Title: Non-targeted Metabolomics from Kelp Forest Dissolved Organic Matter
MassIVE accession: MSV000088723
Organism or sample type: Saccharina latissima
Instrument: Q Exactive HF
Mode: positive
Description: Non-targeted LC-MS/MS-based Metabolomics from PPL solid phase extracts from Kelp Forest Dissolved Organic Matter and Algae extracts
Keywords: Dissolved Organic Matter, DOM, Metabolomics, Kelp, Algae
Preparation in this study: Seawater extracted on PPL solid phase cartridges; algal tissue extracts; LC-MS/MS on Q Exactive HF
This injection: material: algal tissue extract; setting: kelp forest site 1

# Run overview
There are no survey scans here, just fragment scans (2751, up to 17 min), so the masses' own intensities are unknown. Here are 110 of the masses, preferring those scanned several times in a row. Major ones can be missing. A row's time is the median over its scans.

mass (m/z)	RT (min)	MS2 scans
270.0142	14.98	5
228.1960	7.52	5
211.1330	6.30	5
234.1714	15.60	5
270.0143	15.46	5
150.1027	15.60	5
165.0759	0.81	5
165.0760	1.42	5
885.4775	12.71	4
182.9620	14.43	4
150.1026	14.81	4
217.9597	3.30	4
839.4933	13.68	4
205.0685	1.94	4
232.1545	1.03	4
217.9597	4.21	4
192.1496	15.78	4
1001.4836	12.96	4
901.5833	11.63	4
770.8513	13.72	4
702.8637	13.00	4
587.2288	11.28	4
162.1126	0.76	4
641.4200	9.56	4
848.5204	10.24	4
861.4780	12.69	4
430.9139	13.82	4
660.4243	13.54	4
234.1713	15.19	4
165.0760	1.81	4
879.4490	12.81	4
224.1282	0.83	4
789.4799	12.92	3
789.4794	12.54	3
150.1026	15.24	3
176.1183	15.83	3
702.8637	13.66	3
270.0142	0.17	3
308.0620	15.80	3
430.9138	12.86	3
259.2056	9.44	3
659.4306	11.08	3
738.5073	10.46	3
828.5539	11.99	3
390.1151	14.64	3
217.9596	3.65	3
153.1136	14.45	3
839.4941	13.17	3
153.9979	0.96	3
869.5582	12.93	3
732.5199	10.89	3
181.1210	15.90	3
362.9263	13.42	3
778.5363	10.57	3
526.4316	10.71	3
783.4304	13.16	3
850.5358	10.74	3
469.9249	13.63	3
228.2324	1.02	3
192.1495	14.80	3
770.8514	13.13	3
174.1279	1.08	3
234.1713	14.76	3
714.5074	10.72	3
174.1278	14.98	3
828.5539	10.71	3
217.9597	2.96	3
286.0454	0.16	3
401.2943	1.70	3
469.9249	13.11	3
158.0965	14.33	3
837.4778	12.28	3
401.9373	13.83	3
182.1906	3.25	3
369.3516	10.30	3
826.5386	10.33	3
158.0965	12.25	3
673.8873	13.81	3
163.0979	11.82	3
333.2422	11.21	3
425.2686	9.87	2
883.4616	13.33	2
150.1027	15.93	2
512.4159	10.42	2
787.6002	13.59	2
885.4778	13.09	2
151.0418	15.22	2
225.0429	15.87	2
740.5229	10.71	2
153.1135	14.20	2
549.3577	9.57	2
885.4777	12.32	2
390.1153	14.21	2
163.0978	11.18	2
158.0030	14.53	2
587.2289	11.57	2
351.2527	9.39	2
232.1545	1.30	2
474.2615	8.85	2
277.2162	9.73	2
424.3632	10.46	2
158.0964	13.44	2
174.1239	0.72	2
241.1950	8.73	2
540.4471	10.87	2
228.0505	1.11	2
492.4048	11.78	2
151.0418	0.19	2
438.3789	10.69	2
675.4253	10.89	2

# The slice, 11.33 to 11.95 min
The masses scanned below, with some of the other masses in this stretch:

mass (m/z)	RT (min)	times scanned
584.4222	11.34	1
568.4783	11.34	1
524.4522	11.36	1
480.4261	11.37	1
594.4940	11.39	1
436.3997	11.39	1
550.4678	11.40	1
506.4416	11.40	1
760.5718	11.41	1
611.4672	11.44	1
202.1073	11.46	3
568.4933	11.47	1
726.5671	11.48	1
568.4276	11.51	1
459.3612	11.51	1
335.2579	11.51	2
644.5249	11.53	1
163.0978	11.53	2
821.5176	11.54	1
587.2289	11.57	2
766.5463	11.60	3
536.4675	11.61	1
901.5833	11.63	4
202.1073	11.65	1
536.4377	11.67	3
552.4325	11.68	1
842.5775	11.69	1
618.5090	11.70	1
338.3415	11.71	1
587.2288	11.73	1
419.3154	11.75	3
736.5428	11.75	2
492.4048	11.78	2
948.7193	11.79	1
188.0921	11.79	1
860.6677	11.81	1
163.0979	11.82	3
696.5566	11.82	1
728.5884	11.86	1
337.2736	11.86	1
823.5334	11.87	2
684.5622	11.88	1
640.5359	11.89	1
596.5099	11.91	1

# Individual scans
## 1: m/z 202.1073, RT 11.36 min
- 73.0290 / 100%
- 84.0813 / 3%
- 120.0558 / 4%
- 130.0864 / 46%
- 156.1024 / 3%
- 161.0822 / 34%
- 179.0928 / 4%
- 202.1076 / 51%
Ion formula C9H16NO4+; adduct and structure open. Estimated probability 0.99.
Peak assignments:
  73.0290: C3H5O2+
  130.0864: C6H12NO2+ (loss of C3H4O2)
  161.0822: C7H13O4+ (loss of C2H3N)
  202.1076: C9H16NO4+ precursor

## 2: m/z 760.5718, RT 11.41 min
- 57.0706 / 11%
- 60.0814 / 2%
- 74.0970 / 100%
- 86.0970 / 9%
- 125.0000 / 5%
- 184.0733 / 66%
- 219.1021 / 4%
By mass alone: 86.0970 C5H12N+, 74.0970 C4H12N+, 57.0706 C4H9+.

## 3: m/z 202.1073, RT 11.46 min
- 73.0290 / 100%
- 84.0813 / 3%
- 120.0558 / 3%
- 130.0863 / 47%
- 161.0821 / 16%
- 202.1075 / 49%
Ion formula C9H16NO4+; adduct and structure open. Estimated probability 0.99.
Peak assignments:
  73.0290: C3H5O2+
  130.0863: C6H12NO2+ (loss of C3H4O2)
  161.0821: C7H13O4+ (loss of C2H3N)
  202.1075: C9H16NO4+ precursor

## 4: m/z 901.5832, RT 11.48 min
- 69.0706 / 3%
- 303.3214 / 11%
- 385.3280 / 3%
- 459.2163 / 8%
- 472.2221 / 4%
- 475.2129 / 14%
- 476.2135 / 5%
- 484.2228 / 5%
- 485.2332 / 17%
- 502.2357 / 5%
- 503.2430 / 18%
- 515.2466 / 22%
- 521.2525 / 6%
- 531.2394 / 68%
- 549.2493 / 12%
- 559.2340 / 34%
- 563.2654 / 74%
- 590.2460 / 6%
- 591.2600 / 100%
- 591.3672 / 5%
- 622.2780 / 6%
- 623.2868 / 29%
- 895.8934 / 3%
Ion C56H77N4O6+, likely [M+H]+ of C56H76N4O6; structure open. Estimated probability 0.93. Likely class: Tetrapyrroles and derivatives.
Peak assignments:
  485.2332: C31H33O5+
  502.2357: C29H32N3O5+
  515.2466: C33H31N4O2+
  531.2394: C33H31N4O3+
  559.2340: C34H31N4O4+
  563.2654: C34H35N4O4+
  623.2868: C36H39N4O6+

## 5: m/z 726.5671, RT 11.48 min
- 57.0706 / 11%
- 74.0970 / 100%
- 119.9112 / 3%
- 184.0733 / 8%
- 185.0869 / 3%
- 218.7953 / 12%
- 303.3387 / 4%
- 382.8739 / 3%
By mass alone: 74.0970 C4H12N+, 57.0706 C4H9+. Tentative formulas, best first: C45H76NO6+, score 0.43.

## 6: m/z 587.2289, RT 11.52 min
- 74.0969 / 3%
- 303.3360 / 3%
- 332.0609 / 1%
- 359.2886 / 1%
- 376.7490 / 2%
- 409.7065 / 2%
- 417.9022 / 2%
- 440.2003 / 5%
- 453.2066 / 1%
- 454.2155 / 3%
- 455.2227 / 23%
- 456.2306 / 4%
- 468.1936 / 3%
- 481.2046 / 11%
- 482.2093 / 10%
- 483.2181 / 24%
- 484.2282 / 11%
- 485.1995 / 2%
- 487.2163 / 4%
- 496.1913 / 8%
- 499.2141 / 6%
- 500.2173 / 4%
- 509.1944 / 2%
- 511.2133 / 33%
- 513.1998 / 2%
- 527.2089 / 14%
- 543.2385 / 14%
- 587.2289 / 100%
Ion C35H31N4O5+, likely [M+H]+ of C35H30N4O5; structure open. Estimated probability 0.74.
Peak assignments:
  74.0969: C4H12N+
  468.1936: C28H26N3O4+
  481.2046: C32H25N4O+
  482.2093: C29H28N3O4+
  484.2282: C34H30NO2+
  485.1995: C31H25N4O2+
  487.2163: C33H29NO3+•
  496.1913: C34H26NO3+ (loss of CH5N3O2)
  499.2141: C32H27N4O2+ (loss of C3H4O3)
  511.2133: C33H27N4O2+ (loss of C2H4O3)
  527.2089: C33H27N4O3+ (loss of C2H4O2)
  587.2289: C35H31N4O5+ precursor

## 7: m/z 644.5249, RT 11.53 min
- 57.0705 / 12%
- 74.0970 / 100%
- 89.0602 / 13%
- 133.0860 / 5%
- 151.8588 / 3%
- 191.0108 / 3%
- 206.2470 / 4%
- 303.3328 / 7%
Tentative composition C40H70NO5+. Estimated probability 0.71.
Peak assignments:
  57.0705: C4H9+
  74.0970: C4H12N+

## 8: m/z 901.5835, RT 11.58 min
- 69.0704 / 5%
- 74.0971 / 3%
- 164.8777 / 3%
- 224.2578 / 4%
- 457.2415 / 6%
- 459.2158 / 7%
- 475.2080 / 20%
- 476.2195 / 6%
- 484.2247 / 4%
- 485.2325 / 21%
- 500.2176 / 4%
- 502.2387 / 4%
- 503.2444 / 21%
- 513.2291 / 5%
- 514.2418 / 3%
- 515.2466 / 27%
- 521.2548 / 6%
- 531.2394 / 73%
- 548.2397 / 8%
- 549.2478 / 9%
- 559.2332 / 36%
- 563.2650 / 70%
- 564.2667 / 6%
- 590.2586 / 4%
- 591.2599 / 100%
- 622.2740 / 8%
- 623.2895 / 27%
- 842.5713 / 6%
Ion C56H77N4O6+, likely [M+H]+ of C56H76N4O6; structure open.

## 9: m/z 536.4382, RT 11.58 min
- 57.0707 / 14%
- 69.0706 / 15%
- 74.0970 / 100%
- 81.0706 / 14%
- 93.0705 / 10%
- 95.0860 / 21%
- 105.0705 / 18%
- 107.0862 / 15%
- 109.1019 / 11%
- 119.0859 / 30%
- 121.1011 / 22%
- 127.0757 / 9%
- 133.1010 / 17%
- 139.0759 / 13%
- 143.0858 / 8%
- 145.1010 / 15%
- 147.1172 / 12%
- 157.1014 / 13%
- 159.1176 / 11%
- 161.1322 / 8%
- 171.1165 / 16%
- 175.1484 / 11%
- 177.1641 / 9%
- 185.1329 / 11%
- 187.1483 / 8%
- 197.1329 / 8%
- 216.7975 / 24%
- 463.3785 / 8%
By mass alone: 159.1176 C12H15+, 157.1014 C12H13+, 147.1172 C11H15+, 143.0858 C11H11+, 139.0759 C8H11O2+, 127.0757 C7H11O2+, 121.1011 C9H13+, 119.0859 C9H11+, 109.1019 C8H13+, 107.0862 C8H11+, 105.0705 C8H9+, 95.0860 C7H11+, 93.0705 C7H9+, 81.0706 C6H9+, 74.0970 C4H12N+.

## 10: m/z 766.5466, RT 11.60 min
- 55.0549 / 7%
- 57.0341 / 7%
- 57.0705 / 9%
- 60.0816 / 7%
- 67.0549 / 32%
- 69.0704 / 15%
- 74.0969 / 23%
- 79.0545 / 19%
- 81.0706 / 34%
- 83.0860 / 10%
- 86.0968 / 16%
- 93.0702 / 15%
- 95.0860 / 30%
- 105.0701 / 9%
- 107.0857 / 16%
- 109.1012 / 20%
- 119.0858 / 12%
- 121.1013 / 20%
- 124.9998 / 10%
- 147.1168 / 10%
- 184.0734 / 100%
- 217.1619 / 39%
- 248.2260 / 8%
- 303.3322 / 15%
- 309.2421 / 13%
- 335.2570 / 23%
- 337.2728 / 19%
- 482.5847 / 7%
By mass alone: 147.1168 C11H15+, 121.1013 C9H13+, 119.0858 C9H11+, 109.1012 C8H13+, 107.0857 C8H11+, 105.0701 C8H9+, 95.0860 C7H11+, 93.0702 C7H9+, 86.0968 C5H12N+, 83.0860 C6H11+, 81.0706 C6H9+, 79.0545 C6H7+, 74.0969 C4H12N+, 69.0704 C5H9+, 67.0549 C5H7+, 57.0705 C4H9+, 57.0341 C3H5O+, 55.0549 C4H7+.

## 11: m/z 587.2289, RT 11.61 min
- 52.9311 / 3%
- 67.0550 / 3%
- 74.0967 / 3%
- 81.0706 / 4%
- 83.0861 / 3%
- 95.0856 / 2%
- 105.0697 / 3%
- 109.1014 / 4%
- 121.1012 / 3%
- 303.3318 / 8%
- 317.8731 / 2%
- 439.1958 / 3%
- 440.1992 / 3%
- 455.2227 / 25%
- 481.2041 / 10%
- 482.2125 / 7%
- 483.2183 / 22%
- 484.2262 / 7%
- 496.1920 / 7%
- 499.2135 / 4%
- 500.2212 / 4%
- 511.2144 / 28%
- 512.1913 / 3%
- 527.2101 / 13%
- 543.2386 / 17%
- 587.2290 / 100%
Ion C35H31N4O5+, likely [M+H]+ of C35H30N4O5; structure open. Estimated probability 0.72.
Peak assignments:
  67.0550: C5H7+
  74.0967: C4H12N+
  81.0706: C6H9+
  83.0861: C6H11+
  95.0856: C7H11+
  105.0697: C8H9+
  109.1014: C8H13+
  121.1012: C9H13+
  439.1958: C32H25NO+•
  440.1992: C27H26N3O3+
  481.2041: C32H25N4O+
  482.2125: C34H28NO2+
  496.1920: C34H26NO3+ (loss of CH5N3O2)
  499.2135: C32H27N4O2+ (loss of C3H4O3)
  511.2144: C33H27N4O2+ (loss of C2H4O3)
  527.2101: C33H27N4O3+ (loss of C2H4O2)
  587.2290: C35H31N4O5+ precursor

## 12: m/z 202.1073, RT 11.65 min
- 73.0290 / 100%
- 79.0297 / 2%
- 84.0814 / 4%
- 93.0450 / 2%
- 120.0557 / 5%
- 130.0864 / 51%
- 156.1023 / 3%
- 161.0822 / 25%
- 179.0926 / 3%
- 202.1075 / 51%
Ion formula C9H16NO4+; adduct and structure open. A better scan would help confirm this. Estimated probability 0.97.
Peak assignments:
  73.0290: C3H5O2+
  130.0864: C6H12NO2+ (loss of C3H4O2)
  161.0822: C7H13O4+ (loss of C2H3N)
  202.1075: C9H16NO4+ precursor

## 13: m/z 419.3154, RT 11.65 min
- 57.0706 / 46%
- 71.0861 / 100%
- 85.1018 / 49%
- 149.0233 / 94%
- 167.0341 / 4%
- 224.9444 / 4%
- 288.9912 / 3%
Ion C26H43O4+, likely [M+H]+ of C26H42O4; structure open. Estimated probability 0.98.
Peak assignments:
  57.0706: C4H9+
  71.0861: C5H11+
  85.1018: C6H13+
  149.0233: C8H5O3+
  167.0341: C8H7O4+

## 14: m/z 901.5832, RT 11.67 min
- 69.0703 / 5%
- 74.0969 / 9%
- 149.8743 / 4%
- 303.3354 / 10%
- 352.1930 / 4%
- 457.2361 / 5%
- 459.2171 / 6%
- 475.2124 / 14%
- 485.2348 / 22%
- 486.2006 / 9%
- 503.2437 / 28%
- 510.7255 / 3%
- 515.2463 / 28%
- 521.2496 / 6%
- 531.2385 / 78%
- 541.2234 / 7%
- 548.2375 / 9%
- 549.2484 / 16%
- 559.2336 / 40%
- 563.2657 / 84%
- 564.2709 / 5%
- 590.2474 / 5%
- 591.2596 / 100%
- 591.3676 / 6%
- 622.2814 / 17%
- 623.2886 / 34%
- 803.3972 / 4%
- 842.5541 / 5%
Ion C56H77N4O6+, likely [M+H]+ of C56H76N4O6; structure open. Estimated probability 0.93. Likely class: Tetrapyrroles and derivatives.
Peak assignments:
  69.0703: C5H9+
  74.0969: C4H12N+
  457.2361: C25H33N2O6+
  459.2171: C29H31O5+
  475.2124: C29H31O6+
  503.2437: C31H35O6+
  515.2463: C33H31N4O2+
  531.2385: C30H33N3O6+•
  563.2657: C34H35N4O4+
  622.2814: C36H38N4O6+•
  623.2886: C36H39N4O6+

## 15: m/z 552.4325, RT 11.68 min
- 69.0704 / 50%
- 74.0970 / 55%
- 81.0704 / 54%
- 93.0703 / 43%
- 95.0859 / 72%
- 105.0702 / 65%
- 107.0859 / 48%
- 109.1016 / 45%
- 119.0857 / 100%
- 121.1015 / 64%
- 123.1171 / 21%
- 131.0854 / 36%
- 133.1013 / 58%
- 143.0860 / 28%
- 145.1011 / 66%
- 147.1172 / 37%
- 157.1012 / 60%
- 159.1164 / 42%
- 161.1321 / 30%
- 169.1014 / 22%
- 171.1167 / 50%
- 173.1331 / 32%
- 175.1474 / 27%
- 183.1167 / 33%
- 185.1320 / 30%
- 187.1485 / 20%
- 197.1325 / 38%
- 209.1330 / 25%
By mass alone: 173.1331 C13H17+, 169.1014 C13H13+, 157.1012 C12H13+, 147.1172 C11H15+, 143.0860 C11H11+, 133.1013 C10H13+, 123.1171 C9H15+, 121.1015 C9H13+, 119.0857 C9H11+, 109.1016 C8H13+, 107.0859 C8H11+, 105.0702 C8H9+, 95.0859 C7H11+, 93.0703 C7H9+, 81.0704 C6H9+, 74.0970 C4H12N+, 69.0704 C5H9+.

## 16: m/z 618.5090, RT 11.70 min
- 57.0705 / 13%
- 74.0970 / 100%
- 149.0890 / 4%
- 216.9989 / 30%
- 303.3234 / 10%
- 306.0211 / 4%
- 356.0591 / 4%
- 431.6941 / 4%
Tentative composition C38H68NO5+. Estimated probability 0.71.
Peak assignments:
  57.0705: C4H9+

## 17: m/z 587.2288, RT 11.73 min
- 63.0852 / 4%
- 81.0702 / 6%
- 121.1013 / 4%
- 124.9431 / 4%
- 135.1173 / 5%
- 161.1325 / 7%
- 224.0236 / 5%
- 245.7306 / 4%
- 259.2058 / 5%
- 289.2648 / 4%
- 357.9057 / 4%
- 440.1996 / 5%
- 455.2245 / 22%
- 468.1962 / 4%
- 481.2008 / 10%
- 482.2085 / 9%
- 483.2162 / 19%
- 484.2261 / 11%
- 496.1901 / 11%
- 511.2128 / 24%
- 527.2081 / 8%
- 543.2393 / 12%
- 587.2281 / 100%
Ion C35H31N4O5+, likely [M+H]+ of C35H30N4O5; structure open. Estimated probability 0.71. Likely class: Tetrapyrroles and derivatives.
Peak assignments:
  81.0702: C6H9+
  121.1013: C9H13+
  135.1173: C10H15+
  161.1325: C12H17+
  481.2008: C29H27N3O4+•
  482.2085: C29H28N3O4+
  496.1901: C32H24N4O2+•
  527.2081: C33H27N4O3+ (loss of C2H4O2)
  543.2393: C34H31N4O3+ (loss of CO2)
  587.2281: C35H31N4O5+ precursor

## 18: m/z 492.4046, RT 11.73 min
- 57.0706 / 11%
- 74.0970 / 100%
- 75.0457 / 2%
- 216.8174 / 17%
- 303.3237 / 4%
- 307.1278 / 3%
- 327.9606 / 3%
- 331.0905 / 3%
Tentative formulas, best first: C30H54NO4+, score 0.83. If right, neutral C30H53NO4, [M+H]+. Under C30H54NO4+: fragment formulas: 74.0970 C4H12N+, 57.0706 C4H9+.

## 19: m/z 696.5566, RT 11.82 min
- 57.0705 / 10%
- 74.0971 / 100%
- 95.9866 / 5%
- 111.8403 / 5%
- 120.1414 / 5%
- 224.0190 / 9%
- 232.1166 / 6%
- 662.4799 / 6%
By mass alone: 74.0971 C4H12N+, 57.0705 C4H9+.

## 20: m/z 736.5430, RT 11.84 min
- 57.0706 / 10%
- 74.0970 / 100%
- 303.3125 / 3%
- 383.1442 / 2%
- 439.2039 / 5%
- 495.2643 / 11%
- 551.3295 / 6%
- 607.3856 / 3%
By mass alone: 74.0970 C4H12N+, 57.0706 C4H9+.

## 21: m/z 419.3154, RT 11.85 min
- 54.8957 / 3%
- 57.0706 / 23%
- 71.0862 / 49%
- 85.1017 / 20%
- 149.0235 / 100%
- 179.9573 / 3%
Ion C26H43O4+, likely [M+H]+ of C26H42O4; structure open. Estimated probability 0.99. Likely class: Benzene and substituted derivatives.
Peak assignments:
  57.0706: C4H9+
  71.0862: C5H11+
  85.1017: C6H13+
  149.0235: C8H5O3+

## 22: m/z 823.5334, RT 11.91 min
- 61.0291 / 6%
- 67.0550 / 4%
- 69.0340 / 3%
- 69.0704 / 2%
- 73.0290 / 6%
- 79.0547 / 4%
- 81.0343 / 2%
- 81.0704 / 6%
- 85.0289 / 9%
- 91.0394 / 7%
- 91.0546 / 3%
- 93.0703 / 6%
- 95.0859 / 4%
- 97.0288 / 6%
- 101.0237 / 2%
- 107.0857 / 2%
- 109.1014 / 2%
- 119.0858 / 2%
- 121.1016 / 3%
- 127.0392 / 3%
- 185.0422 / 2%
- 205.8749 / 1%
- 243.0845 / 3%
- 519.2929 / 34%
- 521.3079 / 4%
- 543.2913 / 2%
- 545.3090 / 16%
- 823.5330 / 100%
Tentative composition C47H76NaO10+. Estimated probability 0.67.
Peak assignments:
  61.0291: C2H5O2+
  67.0550: C5H7+
  69.0340: C4H5O+
  69.0704: C5H9+
  73.0290: C3H5O2+
  79.0547: C6H7+
  81.0343: C5H5O+
  81.0704: C6H9+
  85.0289: C4H5O2+
  91.0394: C3H7O3+
  91.0546: C7H7+
  93.0703: C7H9+
  95.0859: C7H11+
  97.0288: C5H5O2+
  101.0237: C4H5O3+
  107.0857: C8H11+
  109.1014: C8H13+
  119.0858: C9H11+
  121.1016: C9H13+
  127.0392: C6H7O3+
  185.0422: C6H10NaO5+
  243.0845: C9H16NaO6+
  519.2929: C27H44NaO8+
  545.3090: C29H46NaO8+
  823.5330: C47H76NaO10+ precursor

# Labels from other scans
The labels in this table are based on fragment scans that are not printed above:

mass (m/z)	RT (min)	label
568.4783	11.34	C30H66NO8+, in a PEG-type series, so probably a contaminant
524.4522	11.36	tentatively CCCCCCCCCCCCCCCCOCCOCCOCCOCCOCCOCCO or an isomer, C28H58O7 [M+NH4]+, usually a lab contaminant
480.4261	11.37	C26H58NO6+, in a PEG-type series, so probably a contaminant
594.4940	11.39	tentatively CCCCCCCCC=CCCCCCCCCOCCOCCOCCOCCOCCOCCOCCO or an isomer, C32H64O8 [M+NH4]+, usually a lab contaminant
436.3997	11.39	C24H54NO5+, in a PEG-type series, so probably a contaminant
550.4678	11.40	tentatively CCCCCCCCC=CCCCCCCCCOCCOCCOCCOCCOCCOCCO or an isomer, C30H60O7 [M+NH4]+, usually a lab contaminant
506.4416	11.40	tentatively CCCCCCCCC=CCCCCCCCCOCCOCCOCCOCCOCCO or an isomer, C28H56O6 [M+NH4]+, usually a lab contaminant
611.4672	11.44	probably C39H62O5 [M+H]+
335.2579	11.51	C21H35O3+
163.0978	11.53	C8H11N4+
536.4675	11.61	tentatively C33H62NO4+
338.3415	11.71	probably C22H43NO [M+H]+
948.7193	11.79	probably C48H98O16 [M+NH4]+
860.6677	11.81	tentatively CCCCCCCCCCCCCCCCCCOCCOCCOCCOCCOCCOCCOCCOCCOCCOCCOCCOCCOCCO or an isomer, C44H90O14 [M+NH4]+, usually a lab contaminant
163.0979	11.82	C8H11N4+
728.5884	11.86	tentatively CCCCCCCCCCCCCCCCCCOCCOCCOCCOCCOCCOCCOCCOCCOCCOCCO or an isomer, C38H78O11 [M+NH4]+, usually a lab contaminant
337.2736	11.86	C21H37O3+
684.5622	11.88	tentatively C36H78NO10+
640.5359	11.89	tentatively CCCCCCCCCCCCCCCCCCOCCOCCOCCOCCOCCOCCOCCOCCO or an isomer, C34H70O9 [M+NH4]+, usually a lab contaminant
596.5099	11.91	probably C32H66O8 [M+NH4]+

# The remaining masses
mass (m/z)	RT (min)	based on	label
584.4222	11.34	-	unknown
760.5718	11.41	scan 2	unknown
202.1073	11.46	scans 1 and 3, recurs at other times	C9H16NO4+ (perhaps background, or a peak's tail)
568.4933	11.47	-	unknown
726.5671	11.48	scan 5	unknown
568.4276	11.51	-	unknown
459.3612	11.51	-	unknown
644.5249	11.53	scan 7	tentatively C40H70NO5+
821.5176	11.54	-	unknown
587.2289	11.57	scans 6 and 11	probably C35H30N4O5 [M+H]+
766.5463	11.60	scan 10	unknown
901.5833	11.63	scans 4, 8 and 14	probably C56H76N4O6 [M+H]+
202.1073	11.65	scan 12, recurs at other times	probably C9H16NO4+ (perhaps background, or a peak's tail)
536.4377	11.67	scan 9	unknown
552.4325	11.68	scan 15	unknown
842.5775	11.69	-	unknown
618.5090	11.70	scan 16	tentatively C38H68NO5+
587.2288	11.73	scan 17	probably C35H30N4O5 [M+H]+
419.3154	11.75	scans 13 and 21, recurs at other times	probably C26H42O4 [M+H]+ (perhaps background, or a peak's tail)
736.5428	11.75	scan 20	unknown
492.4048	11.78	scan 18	unknown
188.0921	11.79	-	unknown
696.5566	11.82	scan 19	unknown
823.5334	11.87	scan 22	tentatively C47H76NaO10+